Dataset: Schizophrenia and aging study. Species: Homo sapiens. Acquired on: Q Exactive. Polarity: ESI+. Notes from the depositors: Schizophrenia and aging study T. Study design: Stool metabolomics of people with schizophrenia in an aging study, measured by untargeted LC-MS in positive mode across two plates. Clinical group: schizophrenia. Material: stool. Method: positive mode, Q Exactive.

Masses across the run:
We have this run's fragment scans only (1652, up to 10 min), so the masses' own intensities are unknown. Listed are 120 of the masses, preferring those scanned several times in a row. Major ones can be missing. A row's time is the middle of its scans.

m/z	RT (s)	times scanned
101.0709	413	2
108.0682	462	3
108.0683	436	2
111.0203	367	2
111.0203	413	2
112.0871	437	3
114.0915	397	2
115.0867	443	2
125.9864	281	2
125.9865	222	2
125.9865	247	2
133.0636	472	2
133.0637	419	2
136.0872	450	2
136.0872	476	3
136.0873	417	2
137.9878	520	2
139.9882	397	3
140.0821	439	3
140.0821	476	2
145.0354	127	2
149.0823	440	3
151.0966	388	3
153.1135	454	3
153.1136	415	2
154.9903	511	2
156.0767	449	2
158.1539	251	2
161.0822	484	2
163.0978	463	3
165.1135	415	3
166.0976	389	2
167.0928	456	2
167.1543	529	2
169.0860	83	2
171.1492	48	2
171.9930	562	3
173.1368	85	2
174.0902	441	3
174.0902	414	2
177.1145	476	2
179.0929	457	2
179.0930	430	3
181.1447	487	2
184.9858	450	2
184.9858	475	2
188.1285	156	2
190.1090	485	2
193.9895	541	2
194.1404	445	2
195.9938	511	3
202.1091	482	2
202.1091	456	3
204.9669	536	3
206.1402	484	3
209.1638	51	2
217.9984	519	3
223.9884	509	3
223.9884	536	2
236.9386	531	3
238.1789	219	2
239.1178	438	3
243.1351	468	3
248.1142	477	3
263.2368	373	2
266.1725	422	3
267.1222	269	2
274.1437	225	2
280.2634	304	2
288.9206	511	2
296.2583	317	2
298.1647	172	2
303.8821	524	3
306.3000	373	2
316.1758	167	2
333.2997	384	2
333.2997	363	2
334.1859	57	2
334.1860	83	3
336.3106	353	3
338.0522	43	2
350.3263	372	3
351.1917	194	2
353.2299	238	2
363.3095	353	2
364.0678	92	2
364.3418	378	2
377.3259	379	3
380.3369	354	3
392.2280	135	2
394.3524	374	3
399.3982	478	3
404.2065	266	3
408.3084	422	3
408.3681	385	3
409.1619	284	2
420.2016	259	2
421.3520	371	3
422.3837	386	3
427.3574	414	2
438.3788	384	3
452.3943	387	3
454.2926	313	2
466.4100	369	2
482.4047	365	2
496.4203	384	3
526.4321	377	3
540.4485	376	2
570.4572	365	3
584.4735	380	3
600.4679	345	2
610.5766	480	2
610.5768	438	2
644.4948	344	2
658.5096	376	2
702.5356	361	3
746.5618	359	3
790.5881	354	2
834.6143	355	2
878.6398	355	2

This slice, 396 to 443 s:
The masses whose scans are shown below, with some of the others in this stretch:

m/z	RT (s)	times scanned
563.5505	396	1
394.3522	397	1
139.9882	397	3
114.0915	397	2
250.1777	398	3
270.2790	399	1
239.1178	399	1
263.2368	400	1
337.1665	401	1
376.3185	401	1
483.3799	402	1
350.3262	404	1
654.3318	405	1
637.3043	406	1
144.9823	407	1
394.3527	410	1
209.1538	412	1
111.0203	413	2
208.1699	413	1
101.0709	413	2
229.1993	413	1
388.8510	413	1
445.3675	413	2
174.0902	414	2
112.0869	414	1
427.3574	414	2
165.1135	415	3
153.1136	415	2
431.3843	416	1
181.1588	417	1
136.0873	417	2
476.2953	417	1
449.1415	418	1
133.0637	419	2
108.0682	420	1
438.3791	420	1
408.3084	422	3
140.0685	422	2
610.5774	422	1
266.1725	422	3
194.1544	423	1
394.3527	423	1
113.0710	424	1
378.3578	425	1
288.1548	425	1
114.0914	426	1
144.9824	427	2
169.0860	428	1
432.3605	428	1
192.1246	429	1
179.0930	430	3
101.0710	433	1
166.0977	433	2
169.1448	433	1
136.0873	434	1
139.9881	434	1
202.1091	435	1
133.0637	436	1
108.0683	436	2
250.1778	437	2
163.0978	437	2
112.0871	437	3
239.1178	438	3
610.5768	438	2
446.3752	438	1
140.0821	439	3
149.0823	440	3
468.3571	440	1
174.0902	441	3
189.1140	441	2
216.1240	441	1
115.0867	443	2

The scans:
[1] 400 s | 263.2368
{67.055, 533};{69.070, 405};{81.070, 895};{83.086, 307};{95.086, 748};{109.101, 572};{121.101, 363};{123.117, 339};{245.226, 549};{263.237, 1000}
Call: Losses from the precursor: H2O to 245.226. Ion formula C18H31O+; adduct and structure open. Estimated probability 1.00.

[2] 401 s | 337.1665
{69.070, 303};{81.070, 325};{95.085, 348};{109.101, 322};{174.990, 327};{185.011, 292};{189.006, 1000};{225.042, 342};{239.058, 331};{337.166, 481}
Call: Likely metal adduct ion. This scan alone may not settle the call. Estimated probability 0.86.

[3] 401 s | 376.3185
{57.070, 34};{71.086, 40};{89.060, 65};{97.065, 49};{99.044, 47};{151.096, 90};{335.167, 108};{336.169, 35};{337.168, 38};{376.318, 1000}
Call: Ion formula probably C22H43NNaO2+. This ion alone may not settle the call. Estimated probability 0.85.

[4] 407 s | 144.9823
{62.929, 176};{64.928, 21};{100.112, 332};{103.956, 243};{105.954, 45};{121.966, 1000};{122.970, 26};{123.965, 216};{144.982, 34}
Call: Likely inorganic or metal-containing ion. Estimated probability 0.80.

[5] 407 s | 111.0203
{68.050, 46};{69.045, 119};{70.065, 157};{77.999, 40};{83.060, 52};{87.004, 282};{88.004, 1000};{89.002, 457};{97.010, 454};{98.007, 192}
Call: Formula: undetermined. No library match.

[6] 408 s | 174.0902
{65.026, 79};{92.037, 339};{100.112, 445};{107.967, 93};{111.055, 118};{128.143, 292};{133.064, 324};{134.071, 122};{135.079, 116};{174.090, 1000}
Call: Small ions: 134.071 C7H8N3+, 100.112 C6H14N+. Formula: undetermined. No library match.

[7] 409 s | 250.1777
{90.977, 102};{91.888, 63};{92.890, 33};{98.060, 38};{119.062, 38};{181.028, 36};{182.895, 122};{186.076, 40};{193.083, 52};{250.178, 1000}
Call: Ion formula C13H25NNaO2+; adduct and structure open. This ion alone may not settle the call.

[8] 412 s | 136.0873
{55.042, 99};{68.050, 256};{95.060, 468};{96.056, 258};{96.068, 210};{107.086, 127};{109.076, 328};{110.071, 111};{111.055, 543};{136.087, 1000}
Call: Losses from the precursor: HCN to 109.076. Fragments: 109.076 C6H9N2+, 95.060 C5H7N2+. Ion formula probably C7H10N3+. Estimated probability 0.82.

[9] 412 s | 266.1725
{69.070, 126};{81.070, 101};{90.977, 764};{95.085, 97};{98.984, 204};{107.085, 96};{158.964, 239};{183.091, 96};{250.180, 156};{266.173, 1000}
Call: Ion formula C13H25NNaO3+; adduct and structure open. This ion alone may not settle the call.

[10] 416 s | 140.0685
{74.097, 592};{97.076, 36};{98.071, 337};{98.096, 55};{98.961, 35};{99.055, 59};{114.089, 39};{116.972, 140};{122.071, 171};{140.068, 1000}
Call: Small ions: 99.055 C4H7N2O+, 98.071 C4H8N3+. Formula: undetermined. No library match.

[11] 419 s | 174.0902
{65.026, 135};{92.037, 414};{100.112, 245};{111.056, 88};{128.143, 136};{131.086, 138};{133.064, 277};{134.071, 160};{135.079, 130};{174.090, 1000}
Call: Losses from the precursor: HNCO to 131.086. Small ions: 134.071 C7H8N3+, 131.086 C10H11+, 100.112 C6H14N+. Formula: undetermined. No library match.

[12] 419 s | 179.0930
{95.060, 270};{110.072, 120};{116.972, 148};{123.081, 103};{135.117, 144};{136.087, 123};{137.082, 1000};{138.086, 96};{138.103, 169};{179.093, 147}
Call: Losses from the precursor: C2H2O to 137.082, HNCO to 136.087. Peaks explained: 137.082 C6H9N4+, 136.087 C7H10N3+, 110.072 C5H8N3+, 95.060 C5H7N2+. C8H11N4O+; most likely C8H10N4O as [M+H]+. No structure assigned. Estimated probability 0.81.

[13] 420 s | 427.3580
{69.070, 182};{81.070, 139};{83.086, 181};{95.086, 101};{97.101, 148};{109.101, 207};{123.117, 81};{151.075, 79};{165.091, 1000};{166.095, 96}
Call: Fragment formulas: 165.091 C10H13O2+, 109.101 C8H13+. [M+H]+ of C29H46O2; a weak lead is CC(C)=CCCC(C)=CCCC(C)CCCC1(C)CCc2c(C)c(O)c(C)c(C)c2O1 or something close to it. Estimated probability 0.50. Likely class: Prenol lipids.
Structure candidates for C29H46O2 [M+H]+, most likely first: CC(C)=CCCC(C)=CCCC(C)CCCC1(C)CCc2c(C)c(O)c(C)c(C)c2O1 (0.33); none of these (0.67)

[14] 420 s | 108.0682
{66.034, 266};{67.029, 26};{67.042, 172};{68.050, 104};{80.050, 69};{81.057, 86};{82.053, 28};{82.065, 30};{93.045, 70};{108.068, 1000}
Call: Losses from the precursor: HCN to 81.057. Small ions: 93.045 C5H5N2+, 80.050 C5H6N+, 68.050 C4H6N+, 67.029 C3H3N2+, 66.034 C4H4N+. Formula: undetermined. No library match.

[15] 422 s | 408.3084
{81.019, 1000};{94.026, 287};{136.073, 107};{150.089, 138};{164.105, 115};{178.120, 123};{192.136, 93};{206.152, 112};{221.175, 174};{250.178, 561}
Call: Formula: undetermined. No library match.

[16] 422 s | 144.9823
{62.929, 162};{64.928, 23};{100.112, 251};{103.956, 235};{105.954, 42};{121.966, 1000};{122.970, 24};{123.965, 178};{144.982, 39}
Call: Likely inorganic or metal-containing ion. Estimated probability 0.80.

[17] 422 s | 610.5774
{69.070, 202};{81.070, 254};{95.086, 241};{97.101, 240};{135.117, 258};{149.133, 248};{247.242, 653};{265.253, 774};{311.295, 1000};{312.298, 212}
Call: Assigned product ions: 311.295 C20H39O2+, 265.253 C18H33O+, 247.242 C18H31+, 135.117 C10H15+. [M+NH4]+ of C38H72O4; a weak lead is 2-[(Z)-octadec-9-enoyl]oxyethyl octadecanoate, CCCCCCCCC=CCCCCCCCC(=O)OCCOC(=O)CCCCCCCCCCCCCCCCC or something close to it. Estimated probability 0.52.

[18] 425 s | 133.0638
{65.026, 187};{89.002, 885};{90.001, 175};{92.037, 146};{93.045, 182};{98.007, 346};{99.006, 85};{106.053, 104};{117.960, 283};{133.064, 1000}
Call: Losses from the precursor: HCN to 106.053. Small ions: 93.045 C5H5N2+. Formula: undetermined. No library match.

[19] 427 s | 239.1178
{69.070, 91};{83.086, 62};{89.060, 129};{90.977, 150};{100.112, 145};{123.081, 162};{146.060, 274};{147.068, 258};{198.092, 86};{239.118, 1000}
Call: Ion formula probably C15H15N2O+. This scan alone may not settle the call. Estimated probability 0.75.

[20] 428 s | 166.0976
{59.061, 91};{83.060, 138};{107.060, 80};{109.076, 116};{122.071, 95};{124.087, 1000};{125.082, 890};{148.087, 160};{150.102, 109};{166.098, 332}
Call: Losses from the precursor: H2O to 148.087, C2H2O to 124.087. Peaks explained: 148.087 C8H10N3+, 124.087 C6H10N3+, 83.060 C4H7N2+. C8H12N3O+; most likely C8H11N3O as [M+H]+. No structure assigned. Estimated probability 0.87.
Structure candidates for C8H11N3O [M+H]+, most likely first: N-(2,5-dimethylpyrimidin-4-yl)acetamide, CC(=O)Nc1nc(C)ncc1C (in silico) (0.09); CC(=O)Nc1cnc(C)nc1C (in silico) (0.04); CC(=O)Nc1nc(C)cnc1C (in silico) (0.04); none of these (0.83)

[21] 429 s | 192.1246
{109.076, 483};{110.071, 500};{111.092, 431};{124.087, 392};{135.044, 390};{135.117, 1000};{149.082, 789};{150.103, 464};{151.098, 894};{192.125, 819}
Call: Assigned ions: 151.098 C7H11N4+, 149.082 C7H9N4+, 110.071 C5H8N3+, 109.076 C6H9N2+. Ion formula probably C9H14N5+. Estimated probability 0.88.

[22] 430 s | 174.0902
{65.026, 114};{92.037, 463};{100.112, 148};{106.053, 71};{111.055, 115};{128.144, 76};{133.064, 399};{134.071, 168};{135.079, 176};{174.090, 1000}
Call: Small ions: 134.071 C7H8N3+, 100.112 C6H14N+. Formula: undetermined. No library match.

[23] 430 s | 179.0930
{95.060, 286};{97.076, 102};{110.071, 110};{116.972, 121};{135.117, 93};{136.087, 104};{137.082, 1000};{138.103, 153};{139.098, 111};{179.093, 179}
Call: Losses from the precursor: C2H2O to 137.082, HNCO to 136.087. Peaks explained: 137.082 C6H9N4+, 136.087 C7H10N3+, 110.071 C5H8N3+, 97.076 C5H9N2+, 95.060 C5H7N2+. C8H11N4O+; most likely C8H10N4O as [M+H]+. No structure assigned. Estimated probability 0.84.

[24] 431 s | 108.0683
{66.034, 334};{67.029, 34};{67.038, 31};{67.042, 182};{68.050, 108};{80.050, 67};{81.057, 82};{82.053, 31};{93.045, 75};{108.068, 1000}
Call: Losses from the precursor: HCN to 81.057. Small ions: 93.045 C5H5N2+, 80.050 C5H6N+, 68.050 C4H6N+, 67.029 C3H3N2+, 66.034 C4H4N+. Formula: undetermined. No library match.

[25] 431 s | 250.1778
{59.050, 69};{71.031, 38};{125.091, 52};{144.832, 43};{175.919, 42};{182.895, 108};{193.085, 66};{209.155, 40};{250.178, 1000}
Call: Ion formula C13H25NNaO2+; adduct and structure open. This ion alone may not settle the call.

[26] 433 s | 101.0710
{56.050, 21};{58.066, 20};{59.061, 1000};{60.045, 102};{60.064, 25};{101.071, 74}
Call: Losses from the precursor: C2H2O to 59.061. Peaks explained: 60.045 C2H6NO+, 59.061 C2H7N2+. C4H9N2O+; most likely C4H8N2O as [M+H]+. No structure assigned. Estimated probability 0.82. Likely class: Carboxylic acids and derivatives.
Structure candidates for C4H8N2O [M+H]+, most likely first: N-(1-aminoethylidene)acetamide, CC(=O)N=C(C)N (0.20); N-(methyliminomethyl)acetamide, CN=CNC(C)=O (0.05); none of these (0.75)

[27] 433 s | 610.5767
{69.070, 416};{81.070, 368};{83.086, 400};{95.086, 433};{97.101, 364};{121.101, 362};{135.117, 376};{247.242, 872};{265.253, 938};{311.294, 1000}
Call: Assigned ions: 311.294 C20H39O2+, 265.253 C18H33O+, 247.242 C18H31+, 95.086 C7H11+. [M+NH4]+ of C38H72O4; a weak lead is 2-[(Z)-octadec-9-enoyl]oxyethyl octadecanoate, CCCCCCCCC=CCCCCCCCC(=O)OCCOC(=O)CCCCCCCCCCCCCCCCC or something close to it. Estimated probability 0.52.

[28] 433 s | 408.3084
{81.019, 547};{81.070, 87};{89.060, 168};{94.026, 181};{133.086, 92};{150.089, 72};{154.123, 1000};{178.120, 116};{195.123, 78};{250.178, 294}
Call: Ion formula probably C22H43NNaO4+. This ion alone may not settle the call. Estimated probability 0.63.

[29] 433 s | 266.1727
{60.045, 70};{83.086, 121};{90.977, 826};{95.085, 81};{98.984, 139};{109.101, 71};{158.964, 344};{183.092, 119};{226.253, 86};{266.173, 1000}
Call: Ion formula C13H25NNaO3+; adduct and structure open. This ion alone may not settle the call. Some main peaks are unassigned, so the spectrum may be mixed.

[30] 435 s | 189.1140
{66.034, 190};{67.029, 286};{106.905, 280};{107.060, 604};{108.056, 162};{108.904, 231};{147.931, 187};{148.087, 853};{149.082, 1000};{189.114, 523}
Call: Assigned ions: 149.082 C7H9N4+, 148.087 C8H10N3+, 108.056 C5H6N3+, 107.060 C6H7N2+, 67.029 C3H3N2+, 66.034 C4H4N+. Ion formula probably C10H13N4+. Estimated probability 0.69.

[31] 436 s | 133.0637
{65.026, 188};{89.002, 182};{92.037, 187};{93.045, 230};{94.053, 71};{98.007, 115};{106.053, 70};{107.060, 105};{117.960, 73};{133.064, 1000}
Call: Losses from the precursor: HCN to 106.053. Small ions: 93.045 C5H5N2+. Formula: undetermined. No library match.

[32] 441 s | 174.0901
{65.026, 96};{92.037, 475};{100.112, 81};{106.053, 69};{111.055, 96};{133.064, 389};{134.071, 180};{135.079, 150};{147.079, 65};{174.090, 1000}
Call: Losses from the precursor: HCN to 147.079. Small ions: 134.071 C7H8N3+, 100.112 C6H14N+. Formula: undetermined. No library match.

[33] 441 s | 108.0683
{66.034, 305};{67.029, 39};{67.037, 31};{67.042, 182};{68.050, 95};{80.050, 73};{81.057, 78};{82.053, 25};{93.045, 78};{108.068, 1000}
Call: Losses from the precursor: HCN to 81.057. Small ions: 93.045 C5H5N2+, 80.050 C5H6N+, 68.050 C4H6N+, 67.029 C3H3N2+, 66.034 C4H4N+. Formula: undetermined. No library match.

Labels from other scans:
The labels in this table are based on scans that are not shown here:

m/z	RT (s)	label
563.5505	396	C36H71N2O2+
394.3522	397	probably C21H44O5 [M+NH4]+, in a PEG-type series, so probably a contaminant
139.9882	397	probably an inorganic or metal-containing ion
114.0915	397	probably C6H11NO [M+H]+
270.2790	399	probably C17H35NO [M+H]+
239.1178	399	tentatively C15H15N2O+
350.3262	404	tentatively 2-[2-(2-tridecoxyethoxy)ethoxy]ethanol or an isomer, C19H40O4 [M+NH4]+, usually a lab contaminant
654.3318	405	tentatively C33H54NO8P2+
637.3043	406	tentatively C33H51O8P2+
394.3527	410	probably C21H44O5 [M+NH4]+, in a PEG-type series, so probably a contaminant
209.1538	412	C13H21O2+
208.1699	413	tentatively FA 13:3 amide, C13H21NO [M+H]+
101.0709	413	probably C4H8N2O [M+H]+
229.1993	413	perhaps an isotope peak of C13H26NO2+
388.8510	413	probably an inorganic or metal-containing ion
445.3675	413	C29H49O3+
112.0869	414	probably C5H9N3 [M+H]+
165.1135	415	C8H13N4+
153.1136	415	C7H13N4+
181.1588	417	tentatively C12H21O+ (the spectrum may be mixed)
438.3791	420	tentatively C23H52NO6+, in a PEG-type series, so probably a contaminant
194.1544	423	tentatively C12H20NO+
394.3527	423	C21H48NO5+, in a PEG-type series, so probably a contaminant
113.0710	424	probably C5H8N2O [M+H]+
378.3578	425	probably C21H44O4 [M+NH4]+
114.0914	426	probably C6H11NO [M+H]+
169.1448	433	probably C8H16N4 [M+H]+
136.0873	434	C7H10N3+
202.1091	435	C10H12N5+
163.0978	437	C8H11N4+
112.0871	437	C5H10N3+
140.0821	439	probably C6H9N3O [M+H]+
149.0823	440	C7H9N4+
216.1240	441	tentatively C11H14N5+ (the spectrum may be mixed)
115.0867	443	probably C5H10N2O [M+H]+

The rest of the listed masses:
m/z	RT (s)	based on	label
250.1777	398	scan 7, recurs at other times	probably C13H25NNaO2+ (perhaps background, or a peak's tail)
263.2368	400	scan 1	C18H31O+
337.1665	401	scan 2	probably a metal adduct ion
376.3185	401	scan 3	tentatively C22H43NNaO2+
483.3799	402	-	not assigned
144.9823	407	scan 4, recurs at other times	probably an inorganic or metal-containing ion (perhaps background, or a peak's tail)
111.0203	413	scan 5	not assigned
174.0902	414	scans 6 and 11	not assigned
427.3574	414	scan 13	tentatively CC(C)=CCCC(C)=CCCC(C)CCCC1(C)CCc2c(C)c(O)c(C)c(C)c2O1 or an isomer, C29H46O2 [M+H]+
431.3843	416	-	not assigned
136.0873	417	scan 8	tentatively C7H10N3+
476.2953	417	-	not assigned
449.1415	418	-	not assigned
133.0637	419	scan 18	not assigned
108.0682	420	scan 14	not assigned
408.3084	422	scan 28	tentatively C22H43NNaO4+
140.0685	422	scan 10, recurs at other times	not assigned (perhaps background, or a peak's tail)
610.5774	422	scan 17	tentatively 2-[(Z)-octadec-9-enoyl]oxyethyl octadecanoate or an isomer, C38H72O4 [M+NH4]+, usually a lab contaminant
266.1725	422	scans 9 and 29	probably C13H25NNaO3+
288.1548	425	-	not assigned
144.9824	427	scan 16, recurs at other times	probably an inorganic or metal-containing ion (perhaps background, or a peak's tail)
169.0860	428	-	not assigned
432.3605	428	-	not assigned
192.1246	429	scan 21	tentatively C9H14N5+
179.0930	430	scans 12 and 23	probably C8H10N4O [M+H]+
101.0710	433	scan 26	probably C4H8N2O [M+H]+
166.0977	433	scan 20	probably C8H11N3O [M+H]+
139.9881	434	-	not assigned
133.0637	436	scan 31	not assigned
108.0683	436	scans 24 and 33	not assigned
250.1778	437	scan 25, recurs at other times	probably C13H25NNaO2+ (perhaps background, or a peak's tail)
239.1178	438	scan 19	tentatively C15H15N2O+
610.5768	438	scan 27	tentatively 2-[(Z)-octadec-9-enoyl]oxyethyl octadecanoate or an isomer, C38H72O4 [M+NH4]+, usually a lab contaminant
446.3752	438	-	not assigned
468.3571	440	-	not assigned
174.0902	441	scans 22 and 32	not assigned
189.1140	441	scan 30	tentatively C10H13N4+